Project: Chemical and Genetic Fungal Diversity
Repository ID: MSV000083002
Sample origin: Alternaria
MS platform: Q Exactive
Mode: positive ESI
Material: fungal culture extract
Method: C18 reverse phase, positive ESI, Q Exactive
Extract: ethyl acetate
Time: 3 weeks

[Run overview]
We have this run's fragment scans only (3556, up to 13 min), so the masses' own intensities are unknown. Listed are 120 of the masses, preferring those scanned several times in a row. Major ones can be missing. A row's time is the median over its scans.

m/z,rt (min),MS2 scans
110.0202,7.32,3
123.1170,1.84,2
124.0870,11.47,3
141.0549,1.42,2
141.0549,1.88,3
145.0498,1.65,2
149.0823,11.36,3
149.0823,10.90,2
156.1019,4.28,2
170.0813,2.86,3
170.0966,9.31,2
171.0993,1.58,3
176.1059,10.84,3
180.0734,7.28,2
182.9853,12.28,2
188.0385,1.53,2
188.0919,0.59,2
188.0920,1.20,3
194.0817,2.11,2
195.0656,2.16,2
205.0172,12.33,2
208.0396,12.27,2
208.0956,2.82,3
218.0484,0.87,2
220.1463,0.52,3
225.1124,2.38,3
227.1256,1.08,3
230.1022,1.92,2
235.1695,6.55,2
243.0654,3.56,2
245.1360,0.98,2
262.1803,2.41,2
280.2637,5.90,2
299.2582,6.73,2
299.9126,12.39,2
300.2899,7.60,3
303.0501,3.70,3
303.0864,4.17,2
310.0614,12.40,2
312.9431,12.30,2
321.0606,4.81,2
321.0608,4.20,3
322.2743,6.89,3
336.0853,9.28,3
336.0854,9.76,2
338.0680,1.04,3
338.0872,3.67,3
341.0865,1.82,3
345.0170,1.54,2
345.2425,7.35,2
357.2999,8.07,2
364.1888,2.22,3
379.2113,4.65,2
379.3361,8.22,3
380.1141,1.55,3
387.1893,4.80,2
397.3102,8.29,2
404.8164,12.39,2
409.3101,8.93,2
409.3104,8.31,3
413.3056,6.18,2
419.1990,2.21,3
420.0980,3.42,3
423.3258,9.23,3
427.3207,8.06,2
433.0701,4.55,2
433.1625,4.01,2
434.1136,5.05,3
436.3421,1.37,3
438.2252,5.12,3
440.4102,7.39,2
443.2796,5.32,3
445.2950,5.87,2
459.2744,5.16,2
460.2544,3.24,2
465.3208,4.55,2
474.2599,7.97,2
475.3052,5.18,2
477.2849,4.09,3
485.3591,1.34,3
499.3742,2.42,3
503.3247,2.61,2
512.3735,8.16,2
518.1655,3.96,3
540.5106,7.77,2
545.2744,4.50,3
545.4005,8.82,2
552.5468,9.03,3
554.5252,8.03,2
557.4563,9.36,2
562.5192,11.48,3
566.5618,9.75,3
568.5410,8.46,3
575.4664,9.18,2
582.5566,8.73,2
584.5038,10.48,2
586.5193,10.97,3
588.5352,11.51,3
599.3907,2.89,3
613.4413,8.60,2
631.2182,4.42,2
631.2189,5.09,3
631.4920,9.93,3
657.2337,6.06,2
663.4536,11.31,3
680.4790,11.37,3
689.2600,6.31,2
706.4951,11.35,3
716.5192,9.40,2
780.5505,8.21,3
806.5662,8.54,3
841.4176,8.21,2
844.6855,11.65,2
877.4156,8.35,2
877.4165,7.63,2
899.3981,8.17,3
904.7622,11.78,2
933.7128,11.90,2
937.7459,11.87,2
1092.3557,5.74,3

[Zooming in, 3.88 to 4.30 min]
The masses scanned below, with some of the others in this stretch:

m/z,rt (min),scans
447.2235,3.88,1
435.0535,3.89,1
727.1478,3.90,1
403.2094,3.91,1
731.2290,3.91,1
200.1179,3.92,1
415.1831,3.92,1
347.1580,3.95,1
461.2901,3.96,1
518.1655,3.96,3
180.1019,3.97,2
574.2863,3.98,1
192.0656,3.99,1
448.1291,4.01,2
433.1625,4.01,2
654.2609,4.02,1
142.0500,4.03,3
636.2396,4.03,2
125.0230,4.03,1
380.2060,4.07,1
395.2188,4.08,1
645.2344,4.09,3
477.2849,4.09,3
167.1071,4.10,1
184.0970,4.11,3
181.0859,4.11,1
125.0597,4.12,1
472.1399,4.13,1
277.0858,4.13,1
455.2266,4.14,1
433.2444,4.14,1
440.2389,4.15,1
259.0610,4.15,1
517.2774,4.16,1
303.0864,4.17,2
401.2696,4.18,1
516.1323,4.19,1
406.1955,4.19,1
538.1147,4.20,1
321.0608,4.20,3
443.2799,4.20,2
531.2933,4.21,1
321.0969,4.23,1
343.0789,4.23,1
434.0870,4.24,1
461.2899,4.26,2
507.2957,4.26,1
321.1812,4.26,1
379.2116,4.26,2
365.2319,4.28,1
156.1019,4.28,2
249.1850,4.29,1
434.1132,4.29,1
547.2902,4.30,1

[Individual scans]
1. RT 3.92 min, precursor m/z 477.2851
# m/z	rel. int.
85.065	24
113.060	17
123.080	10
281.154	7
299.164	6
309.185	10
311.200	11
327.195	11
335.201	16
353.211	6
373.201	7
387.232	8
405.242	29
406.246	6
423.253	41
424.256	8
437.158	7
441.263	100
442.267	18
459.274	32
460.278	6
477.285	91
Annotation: Ion formula C27H41O7+; adduct and structure open. Confidence 1.00.
Peak formulas, by exact mass:
  m/z 85.065 C5H9O+
  m/z 113.060 C6H9O2+
  m/z 123.080 C8H11O+
  m/z 299.164 C19H23O3+
  m/z 311.200 C21H27O2+
  m/z 327.195 C21H27O3+
  m/z 373.201 C22H29O5+
  m/z 387.232 C27H31O2+
  m/z 405.242 C27H33O3+
  m/z 423.253 C27H35O4+ (loss of 3 H2O)
  m/z 441.263 C27H37O5+ (loss of 2 H2O)
  m/z 459.274 C27H39O6+ (loss of H2O)
  m/z 477.285 C27H41O7+ (precursor)

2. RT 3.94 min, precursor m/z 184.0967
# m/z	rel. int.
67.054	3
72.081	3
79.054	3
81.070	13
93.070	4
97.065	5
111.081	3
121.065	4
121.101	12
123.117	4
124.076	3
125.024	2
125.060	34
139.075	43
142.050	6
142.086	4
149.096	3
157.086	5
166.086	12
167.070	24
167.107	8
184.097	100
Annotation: Likely formula C9H13NO3 ([M+H]+, ion C9H14NO3+). Confidence 0.91.
Candidates for C9H13NO3 [M+H]+, with the chance of each:
  15% 3-Aipta, CC(=O)C1=C(O)C(C(C)C)NC1=O
  85% other
Peak formulas, by exact mass:
  m/z 67.054 C5H7+
  m/z 72.081 C4H10N+
  m/z 79.054 C6H7+
  m/z 81.070 C6H9+
  m/z 93.070 C7H9+ (loss of C2H5NO3)
  m/z 97.065 C6H9O+ (loss of C3H5NO2)
  m/z 111.081 C7H11O+ (loss of C2H3NO2)
  m/z 121.065 C8H9O+ (loss of CH5NO2)
  m/z 124.076 C7H10NO+ (loss of C2H4O2)
  m/z 125.024 C6H5O3+ (loss of C3H9N)
  m/z 125.060 C7H9O2+ (loss of C2H5NO)
  m/z 139.075 C8H11O2+ (loss of CH3NO)
  m/z 142.050 C6H8NO3+ (loss of C3H6)
  m/z 142.086 C7H12NO2+ (loss of C2H2O)
  m/z 157.086 C8H13O3+ (loss of HCN)
  m/z 166.086 C9H12NO2+ (loss of H2O)
  m/z 167.070 C9H11O3+ (loss of NH3)
  m/z 184.097 C9H14NO3+ (precursor)

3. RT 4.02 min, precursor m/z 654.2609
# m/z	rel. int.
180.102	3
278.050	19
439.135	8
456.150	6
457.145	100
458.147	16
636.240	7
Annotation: Formula candidates: C35H41N3NaO6S+ 0.08.

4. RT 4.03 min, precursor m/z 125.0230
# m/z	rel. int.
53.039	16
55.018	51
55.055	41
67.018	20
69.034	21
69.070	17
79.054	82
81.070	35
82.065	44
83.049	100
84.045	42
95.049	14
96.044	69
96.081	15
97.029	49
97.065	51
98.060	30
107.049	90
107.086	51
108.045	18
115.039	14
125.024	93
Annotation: Neutral losses: CO to 97.029. Fragments with one fitting formula: 97.029 C5H5O2+, 69.034 C4H5O+, 67.018 C4H3O+, 55.018 C3H3O+, 53.039 C4H5+.

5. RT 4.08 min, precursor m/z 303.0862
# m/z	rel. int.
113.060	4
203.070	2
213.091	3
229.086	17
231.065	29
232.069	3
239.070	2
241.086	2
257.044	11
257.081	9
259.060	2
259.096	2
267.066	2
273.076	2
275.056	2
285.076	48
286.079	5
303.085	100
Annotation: Likely formula C16H14O6 ([M+H]+, ion C16H15O6+). Confidence 0.98.
Peak formulas, by exact mass:
  m/z 113.060 C6H9O2+
  m/z 203.070 C12H11O3+
  m/z 213.091 C14H13O2+ (loss of C2H2O4)
  m/z 229.086 C14H13O3+ (loss of C2H2O3)
  m/z 231.065 C13H11O4+ (loss of C3H4O2)
  m/z 241.086 C15H13O3+ (loss of CH2O3)
  m/z 257.044 C14H9O5+ (loss of C2H6O)
  m/z 257.081 C15H13O4+ (loss of CH2O2)
  m/z 259.060 C14H11O5+ (loss of C2H4O)
  m/z 259.096 C15H15O4+ (loss of CO2)
  m/z 273.076 C15H13O5+ (loss of CH2O)
  m/z 275.056 C14H11O6+ (loss of C2H4)
  m/z 285.076 C16H13O5+ (loss of H2O)
  m/z 303.085 C16H15O6+ (precursor)

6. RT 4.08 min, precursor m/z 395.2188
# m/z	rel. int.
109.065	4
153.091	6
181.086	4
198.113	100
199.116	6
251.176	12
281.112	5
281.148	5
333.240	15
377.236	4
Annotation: Tentative composition C20H31N2O6+. Confidence 0.68.
Peak formulas, by exact mass:
  m/z 153.091 C9H13O2+
  m/z 181.086 C10H13O3+
  m/z 198.113 C10H16NO3+
  m/z 251.176 C14H23N2O2+

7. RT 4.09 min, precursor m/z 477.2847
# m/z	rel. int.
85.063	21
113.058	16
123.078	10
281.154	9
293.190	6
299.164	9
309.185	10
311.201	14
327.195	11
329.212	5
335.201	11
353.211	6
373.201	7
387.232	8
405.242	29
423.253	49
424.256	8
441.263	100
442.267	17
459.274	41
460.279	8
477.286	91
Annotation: Ion formula C27H41O7+; adduct and structure open. Confidence 1.00.
Peak formulas, by exact mass:
  m/z 299.164 C19H23O3+
  m/z 311.201 C21H27O2+
  m/z 327.195 C21H27O3+
  m/z 329.212 C21H29O3+
  m/z 373.201 C22H29O5+
  m/z 387.232 C27H31O2+
  m/z 405.242 C27H33O3+
  m/z 423.253 C27H35O4+ (loss of 3 H2O)
  m/z 441.263 C27H37O5+ (loss of 2 H2O)
  m/z 459.274 C27H39O6+ (loss of H2O)
  m/z 477.286 C27H41O7+ (precursor)

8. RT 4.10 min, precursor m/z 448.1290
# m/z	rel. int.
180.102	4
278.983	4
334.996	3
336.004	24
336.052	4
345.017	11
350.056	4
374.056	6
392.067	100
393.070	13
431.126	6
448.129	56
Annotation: Reads as metal adduct ion. Confidence 0.50.

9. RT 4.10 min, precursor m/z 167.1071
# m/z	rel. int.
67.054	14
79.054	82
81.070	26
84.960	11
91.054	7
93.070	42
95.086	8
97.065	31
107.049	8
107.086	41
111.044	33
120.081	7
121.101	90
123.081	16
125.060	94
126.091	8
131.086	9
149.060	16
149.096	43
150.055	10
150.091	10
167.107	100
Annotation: Ion formula C10H15O2+; adduct and structure open. Confidence 1.00.
Peak formulas, by exact mass:
  m/z 67.054 C5H7+
  m/z 79.054 C6H7+ (loss of C4H8O2)
  m/z 81.070 C6H9+ (loss of C4H6O2)
  m/z 91.054 C7H7+ (loss of C3H8O2)
  m/z 93.070 C7H9+ (loss of C3H6O2)
  m/z 95.086 C7H11+ (loss of C3H4O2)
  m/z 97.065 C6H9O+ (loss of C4H6O)
  m/z 107.049 C7H7O+ (loss of C3H8O)
  m/z 107.086 C8H11+ (loss of C2H4O2)
  m/z 111.044 C6H7O2+ (loss of C4H8)
  m/z 121.101 C9H13+ (loss of CH2O2)
  m/z 123.081 C8H11O+ (loss of C2H4O)
  m/z 125.060 C7H9O2+ (loss of C3H6)
  m/z 131.086 C10H11+ (loss of 2 H2O)
  m/z 149.096 C10H13O+ (loss of H2O)
  m/z 167.107 C10H15O2+ (precursor)

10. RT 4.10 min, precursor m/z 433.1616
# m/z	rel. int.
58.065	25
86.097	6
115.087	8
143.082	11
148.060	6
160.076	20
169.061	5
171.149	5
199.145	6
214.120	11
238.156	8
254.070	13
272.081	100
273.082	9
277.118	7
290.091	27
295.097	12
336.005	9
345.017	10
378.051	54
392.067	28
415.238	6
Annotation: Fragments with one fitting formula: 148.060 C5H10NO4+, 143.082 C6H11N2O2+, 115.087 C5H11N2O+, 86.097 C5H12N+, 58.065 C3H8N+.

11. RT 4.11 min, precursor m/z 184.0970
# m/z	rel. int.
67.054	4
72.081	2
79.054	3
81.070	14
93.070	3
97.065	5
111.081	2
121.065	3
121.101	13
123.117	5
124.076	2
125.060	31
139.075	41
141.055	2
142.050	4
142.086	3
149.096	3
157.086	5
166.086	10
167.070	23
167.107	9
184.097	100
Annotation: Likely formula C9H13NO3 ([M+H]+, ion C9H14NO3+). Confidence 0.90.
Candidates for C9H13NO3 [M+H]+, with the chance of each:
  15% 3-Aipta, CC(=O)C1=C(O)C(C(C)C)NC1=O
  85% other
Peak formulas, by exact mass:
  m/z 67.054 C5H7+
  m/z 72.081 C4H10N+
  m/z 79.054 C6H7+
  m/z 81.070 C6H9+
  m/z 93.070 C7H9+ (loss of C2H5NO3)
  m/z 97.065 C6H9O+ (loss of C3H5NO2)
  m/z 111.081 C7H11O+ (loss of C2H3NO2)
  m/z 121.065 C8H9O+ (loss of CH5NO2)
  m/z 124.076 C7H10NO+ (loss of C2H4O2)
  m/z 125.060 C7H9O2+ (loss of C2H5NO)
  m/z 139.075 C8H11O2+ (loss of CH3NO)
  m/z 141.055 C7H9O3+ (loss of C2H5N)
  m/z 142.050 C6H8NO3+ (loss of C3H6)
  m/z 142.086 C7H12NO2+ (loss of C2H2O)
  m/z 157.086 C8H13O3+ (loss of HCN)
  m/z 166.086 C9H12NO2+ (loss of H2O)
  m/z 167.070 C9H11O3+ (loss of NH3)
  m/z 184.097 C9H14NO3+ (precursor)

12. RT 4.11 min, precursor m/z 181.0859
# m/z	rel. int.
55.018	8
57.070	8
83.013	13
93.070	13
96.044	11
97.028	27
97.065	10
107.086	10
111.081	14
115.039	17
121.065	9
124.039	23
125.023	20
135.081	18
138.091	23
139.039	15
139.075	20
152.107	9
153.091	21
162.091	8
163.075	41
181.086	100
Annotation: Neutral losses: H2O to 163.075, CO to 153.091, C2H2O to 139.075, C4H8 to 125.023. Fragments with one fitting formula: 153.091 C9H13O2+, 139.075 C8H11O2+, 139.039 C7H7O3+, 135.081 C9H11O+, 125.023 C6H5O3+, 124.039 C6H6NO2+, 121.065 C8H9O+, 115.039 C5H7O3+, 111.081 C7H11O+, 107.086 C8H11+, 97.065 C6H9O+, 97.028 C5H5O2+, 93.070 C7H9+, 83.013 C4H3O2+, 57.070 C4H9+, 55.018 C3H3O+.

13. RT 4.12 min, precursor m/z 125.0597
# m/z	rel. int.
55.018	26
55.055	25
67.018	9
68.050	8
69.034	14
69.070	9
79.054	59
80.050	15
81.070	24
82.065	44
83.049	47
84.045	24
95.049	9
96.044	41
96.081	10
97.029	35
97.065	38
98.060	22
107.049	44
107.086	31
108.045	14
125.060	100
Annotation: Neutral losses: H2O to 107.049, CO to 97.065, C2H2O to 83.049, CH2O2 to 79.054. Fragments with one fitting formula: 107.049 C7H7O+, 97.065 C6H9O+, 97.029 C5H5O2+, 96.044 C5H6NO+, 95.049 C6H7O+, 84.045 C4H6NO+, 83.049 C5H7O+, 81.070 C6H9+, 80.050 C5H6N+, 79.054 C6H7+, 69.070 C5H9+, 69.034 C4H5O+, 68.050 C4H6N+, 67.018 C4H3O+, 55.055 C4H7+, 55.018 C3H3O+. Commonly read as 84.045 (glutamate or glutamine fragment), though other structures fit.

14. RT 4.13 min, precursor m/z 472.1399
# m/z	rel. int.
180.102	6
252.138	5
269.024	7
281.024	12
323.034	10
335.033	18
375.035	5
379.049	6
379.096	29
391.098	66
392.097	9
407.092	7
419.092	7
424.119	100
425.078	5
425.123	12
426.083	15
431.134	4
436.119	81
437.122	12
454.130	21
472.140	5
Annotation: Neutral losses: H2O to 454.130, 2 H2O to 436.119.

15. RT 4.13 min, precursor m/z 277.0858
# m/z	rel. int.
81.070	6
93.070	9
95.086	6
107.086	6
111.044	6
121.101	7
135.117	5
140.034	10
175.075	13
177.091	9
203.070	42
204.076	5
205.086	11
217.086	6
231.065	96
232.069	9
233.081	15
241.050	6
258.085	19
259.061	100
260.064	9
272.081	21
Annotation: Fragments with one fitting formula: 140.034 C6H6NO3+, 121.101 C9H13+, 111.044 C6H7O2+, 107.086 C8H11+, 95.086 C7H11+, 93.070 C7H9+, 81.070 C6H9+.

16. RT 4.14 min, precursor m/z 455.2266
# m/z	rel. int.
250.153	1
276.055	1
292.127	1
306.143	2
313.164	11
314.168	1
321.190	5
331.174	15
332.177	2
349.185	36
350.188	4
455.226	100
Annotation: [M+Na]+ of C22H32N4O5; a weak lead is CC(C)CC1NC(=O)C(C)N(C)C(=O)CNC(=O)C(C(O)c2ccccc2)N(C)C1=O or something close to it. Confidence 0.52.
Peak formulas, by exact mass:
  m/z 306.143 C13H21N3NaO4+
  m/z 313.164 C15H22N4NaO2+
  m/z 321.190 C14H26N4NaO3+
  m/z 331.174 C15H24N4NaO3+
  m/z 349.185 C15H26N4NaO4+
  m/z 455.226 C22H32N4NaO5+ (precursor)

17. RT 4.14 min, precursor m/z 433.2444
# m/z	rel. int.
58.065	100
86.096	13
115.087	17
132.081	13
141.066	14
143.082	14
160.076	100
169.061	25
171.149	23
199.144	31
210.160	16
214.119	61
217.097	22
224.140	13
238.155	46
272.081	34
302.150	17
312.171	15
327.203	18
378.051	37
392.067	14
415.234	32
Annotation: Elutes with scan 16, and together they fit one molecule, C22H32N4O5, as [M+Na]+ there and [M+H]+ here. [M+H]+ of C22H32N4O5; a weak lead is CC(C)CC1NC(=O)C(C)N(C)C(=O)CNC(=O)C(C(O)c2ccccc2)N(C)C1=O or something close to it. Confidence 0.65. Likely class: Carboxylic acids and derivatives.
Peak formulas, by exact mass:
  m/z 58.065 C3H8N+
  m/z 86.096 C5H12N+
  m/z 115.087 C5H11N2O+
  m/z 132.081 C9H10N+
  m/z 141.066 C6H9N2O2+
  m/z 143.082 C6H11N2O2+
  m/z 160.076 C10H10NO+
  m/z 169.061 C7H9N2O3+
  m/z 171.149 C9H19N2O+
  m/z 199.144 C10H19N2O2+
  m/z 210.160 C11H20N3O+
  m/z 214.119 C9H16N3O3+
  m/z 217.097 C12H13N2O2+
  m/z 224.140 C11H18N3O2+
  m/z 238.155 C12H20N3O2+
  m/z 302.150 C16H20N3O3+
  m/z 312.171 C18H22N3O2+
  m/z 327.203 C15H27N4O4+
  m/z 415.234 C22H31N4O4+ (loss of H2O)

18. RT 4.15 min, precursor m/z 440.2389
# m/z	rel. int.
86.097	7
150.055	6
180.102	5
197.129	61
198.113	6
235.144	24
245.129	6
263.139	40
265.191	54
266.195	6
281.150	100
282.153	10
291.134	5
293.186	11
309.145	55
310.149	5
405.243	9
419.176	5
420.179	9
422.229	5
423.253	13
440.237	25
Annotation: Formula candidates: C21H34N3O7+ 0.52. If right, neutral C21H33N3O7, [M+H]+. If C21H34N3O7+: fragments: 422.229 C21H32N3O6+, 309.145 C15H21N2O5+, 293.186 C16H25N2O3+, 291.134 C15H19N2O4+, 281.150 C14H21N2O4+, 265.191 C15H25N2O2+, 263.139 C14H19N2O3+, 245.129 C14H17N2O2+, 235.144 C13H19N2O2+, 198.113 C10H16NO3+, 197.129 C10H17N2O2+, 180.102 C10H14NO2+, 150.055 C8H8NO2+, 86.097 C5H12N+.

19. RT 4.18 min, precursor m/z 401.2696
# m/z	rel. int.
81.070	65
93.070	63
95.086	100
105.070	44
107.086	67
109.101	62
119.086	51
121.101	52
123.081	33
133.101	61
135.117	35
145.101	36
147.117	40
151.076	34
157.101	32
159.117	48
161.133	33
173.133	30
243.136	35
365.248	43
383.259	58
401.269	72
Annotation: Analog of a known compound (COC(=O)C1(C)CCC2(C)CCC3(C)C(=C2C1)CC(=O)C1C2(C)CCC(O)C(C)(C)C2CCC13C); mass difference -84.0939, -C6H12. 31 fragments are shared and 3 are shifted. So [M+H]+ of C25H36O4. The scaffold is a hypothesis.
Peak formulas, by exact mass:
  m/z 81.070 C6H9+
  m/z 93.070 C7H9+
  m/z 95.086 C7H11+
  m/z 105.070 C8H9+
  m/z 107.086 C8H11+
  m/z 109.101 C8H13+
  m/z 119.086 C9H11+
  m/z 121.101 C9H13+
  m/z 123.081 C8H11O+
  m/z 133.101 C10H13+
  m/z 135.117 C10H15+
  m/z 145.101 C11H13+
  m/z 147.117 C11H15+
  m/z 151.076 C9H11O2+
  m/z 157.101 C12H13+
  m/z 159.117 C12H15+
  m/z 161.133 C12H17+
  m/z 173.133 C13H17+
  m/z 401.269 C25H37O4+ (precursor)

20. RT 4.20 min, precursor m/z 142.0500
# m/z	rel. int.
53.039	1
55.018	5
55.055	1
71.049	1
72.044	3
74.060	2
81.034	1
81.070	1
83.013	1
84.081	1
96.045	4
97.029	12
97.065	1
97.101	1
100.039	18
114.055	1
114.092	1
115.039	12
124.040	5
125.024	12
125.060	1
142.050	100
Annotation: Likely formula C6H7NO3 ([M+H]+, ion C6H8NO3+). Confidence 0.86.
Candidates for C6H7NO3 [M+H]+, with the chance of each:
  6% azepane-2,4,5-trione, O=C1CC(=O)C(=O)CCN1
  4% 4-acetyl-3-hydroxy-1,2-dihydropyrrol-5-one, CC(=O)C1=C(O)CNC1=O
  3% 4-hydroxy-6-oxo-2,3-dihydro-1H-pyridine-5-carbaldehyde, O=CC1=C(O)CCNC1=O
  3% 3-acetyl-4-hydroxy-1,2-dihydropyrrol-5-one, CC(=O)C1=C(O)C(=O)NC1
  84% other
Peak formulas, by exact mass:
  m/z 53.039 C4H5+ (loss of C2H3NO3)
  m/z 55.018 C3H3O+ (loss of C3H5NO2)
  m/z 55.055 C4H7+ (loss of C2HNO3)
  m/z 71.049 C4H7O+ (loss of C2HNO2)
  m/z 72.044 C3H6NO+ (loss of C3H2O2)
  m/z 81.034 C5H5O+ (loss of CH3NO2)
  m/z 83.013 C4H3O2+ (loss of C2H5NO)
  m/z 96.045 C5H6NO+ (loss of CH2O2)
  m/z 97.029 C5H5O2+ (loss of CH3NO)
  m/z 100.039 C4H6NO2+ (loss of C2H2O)
  m/z 114.055 C5H8NO2+ (loss of CO)
  m/z 115.039 C5H7O3+ (loss of HCN)
  m/z 124.040 C6H6NO2+ (loss of H2O)
  m/z 125.024 C6H5O3+ (loss of NH3)
  m/z 142.050 C6H8NO3+ (precursor)

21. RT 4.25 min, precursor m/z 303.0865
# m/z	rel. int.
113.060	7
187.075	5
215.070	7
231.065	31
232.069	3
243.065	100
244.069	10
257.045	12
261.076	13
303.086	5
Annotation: Ion formula C16H15O6+; adduct and structure open. Confidence 1.00.
Peak formulas, by exact mass:
  m/z 113.060 C6H9O2+
  m/z 187.075 C12H11O2+
  m/z 215.070 C13H11O3+ (loss of C3H4O3)
  m/z 231.065 C13H11O4+ (loss of C3H4O2)
  m/z 243.065 C14H11O4+ (loss of C2H4O2)
  m/z 257.045 C14H9O5+ (loss of C2H6O)
  m/z 261.076 C14H13O5+ (loss of C2H2O)
  m/z 303.086 C16H15O6+ (precursor)

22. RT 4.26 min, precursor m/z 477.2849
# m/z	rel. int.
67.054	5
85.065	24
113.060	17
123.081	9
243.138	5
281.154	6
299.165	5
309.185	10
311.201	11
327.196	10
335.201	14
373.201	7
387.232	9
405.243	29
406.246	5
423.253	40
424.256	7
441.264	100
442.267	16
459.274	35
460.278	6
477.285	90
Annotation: Ion formula C27H41O7+; adduct and structure open. Confidence 1.00.
Peak formulas, by exact mass:
  m/z 67.054 C5H7+
  m/z 85.065 C5H9O+
  m/z 113.060 C6H9O2+
  m/z 123.081 C8H11O+
  m/z 243.138 C16H19O2+
  m/z 299.165 C19H23O3+
  m/z 311.201 C21H27O2+
  m/z 327.196 C21H27O3+
  m/z 373.201 C22H29O5+
  m/z 387.232 C27H31O2+
  m/z 405.243 C27H33O3+
  m/z 423.253 C27H35O4+ (loss of 3 H2O)
  m/z 441.264 C27H37O5+ (loss of 2 H2O)
  m/z 459.274 C27H39O6+ (loss of H2O)
  m/z 477.285 C27H41O7+ (precursor)

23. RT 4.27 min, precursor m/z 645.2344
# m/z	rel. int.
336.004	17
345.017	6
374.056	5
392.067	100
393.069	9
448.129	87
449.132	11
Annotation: Tentative composition C33H39O13+. What was isolated is the M+2 isotope of that ion.

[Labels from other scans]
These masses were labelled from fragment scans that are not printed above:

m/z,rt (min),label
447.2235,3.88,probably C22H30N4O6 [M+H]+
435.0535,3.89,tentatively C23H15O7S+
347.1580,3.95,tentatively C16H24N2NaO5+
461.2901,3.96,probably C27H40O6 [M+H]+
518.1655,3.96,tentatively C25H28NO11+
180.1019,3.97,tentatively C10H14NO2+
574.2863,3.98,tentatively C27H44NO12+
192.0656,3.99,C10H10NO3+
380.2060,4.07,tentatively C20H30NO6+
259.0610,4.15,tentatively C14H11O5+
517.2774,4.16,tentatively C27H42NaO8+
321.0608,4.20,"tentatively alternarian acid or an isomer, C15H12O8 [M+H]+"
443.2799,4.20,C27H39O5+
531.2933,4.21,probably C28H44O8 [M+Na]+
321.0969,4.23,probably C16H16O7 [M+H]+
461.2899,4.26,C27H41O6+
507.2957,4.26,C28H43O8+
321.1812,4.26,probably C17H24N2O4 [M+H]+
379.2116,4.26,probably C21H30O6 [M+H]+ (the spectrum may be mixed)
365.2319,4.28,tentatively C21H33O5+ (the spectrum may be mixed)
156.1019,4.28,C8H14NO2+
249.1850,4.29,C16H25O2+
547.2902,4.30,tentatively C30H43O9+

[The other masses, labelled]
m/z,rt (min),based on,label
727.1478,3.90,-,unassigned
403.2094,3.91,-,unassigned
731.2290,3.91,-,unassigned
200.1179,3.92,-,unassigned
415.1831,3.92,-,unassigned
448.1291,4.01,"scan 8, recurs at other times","probably a metal adduct ion (perhaps background, or a peak's tail)"
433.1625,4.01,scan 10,unassigned
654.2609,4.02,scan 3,unassigned
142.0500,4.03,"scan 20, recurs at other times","probably C6H7NO3 [M+H]+ (perhaps background, or a peak's tail)"
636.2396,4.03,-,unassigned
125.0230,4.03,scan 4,unassigned
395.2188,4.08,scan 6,tentatively C20H31N2O6+
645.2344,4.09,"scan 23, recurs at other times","perhaps an isotope peak of C33H39O13+ (perhaps background, or a peak's tail)"
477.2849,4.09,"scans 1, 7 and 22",C27H41O7+
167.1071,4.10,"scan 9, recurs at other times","C10H15O2+ (perhaps background, or a peak's tail)"
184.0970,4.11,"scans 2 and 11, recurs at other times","probably C9H13NO3 [M+H]+ (perhaps background, or a peak's tail)"
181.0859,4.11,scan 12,unassigned
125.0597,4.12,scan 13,unassigned
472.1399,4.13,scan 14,unassigned
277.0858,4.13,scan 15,unassigned
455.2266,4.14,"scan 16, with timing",probably [M+Na]+ of the molecule that gives 433.2444 (C22H32N4O5)
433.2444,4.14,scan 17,"tentatively CC(C)CC1NC(=O)C(C)N(C)C(=O)CNC(=O)C(C(O)c2ccccc2)N(C)C1=O or an isomer, C22H32N4O5 [M+H]+"
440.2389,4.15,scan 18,unassigned
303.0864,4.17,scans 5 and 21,probably C16H14O6 [M+H]+
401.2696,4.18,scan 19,probably C25H36O4 [M+H]+
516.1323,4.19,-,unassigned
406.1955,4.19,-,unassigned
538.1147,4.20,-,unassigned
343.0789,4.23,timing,probably [M+Na]+ of the molecule that gives 321.0969 (C16H16O7)
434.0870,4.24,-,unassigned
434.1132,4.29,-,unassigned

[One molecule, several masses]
- At 4.14 min, 2 masses probably come from one molecule, tentatively CC(C)CC1NC(=O)C(C)N(C)C(=O)CNC(=O)C(C(O)c2ccccc2)N(C)C1=O or an isomer (C22H32N4O5): 433.2444 [M+H]+ and 455.2266 [M+Na]+.
- At 4.23 min, 2 masses probably come from one molecule, C16H16O7: 321.0969 [M+H]+ and 343.0789 [M+Na]+.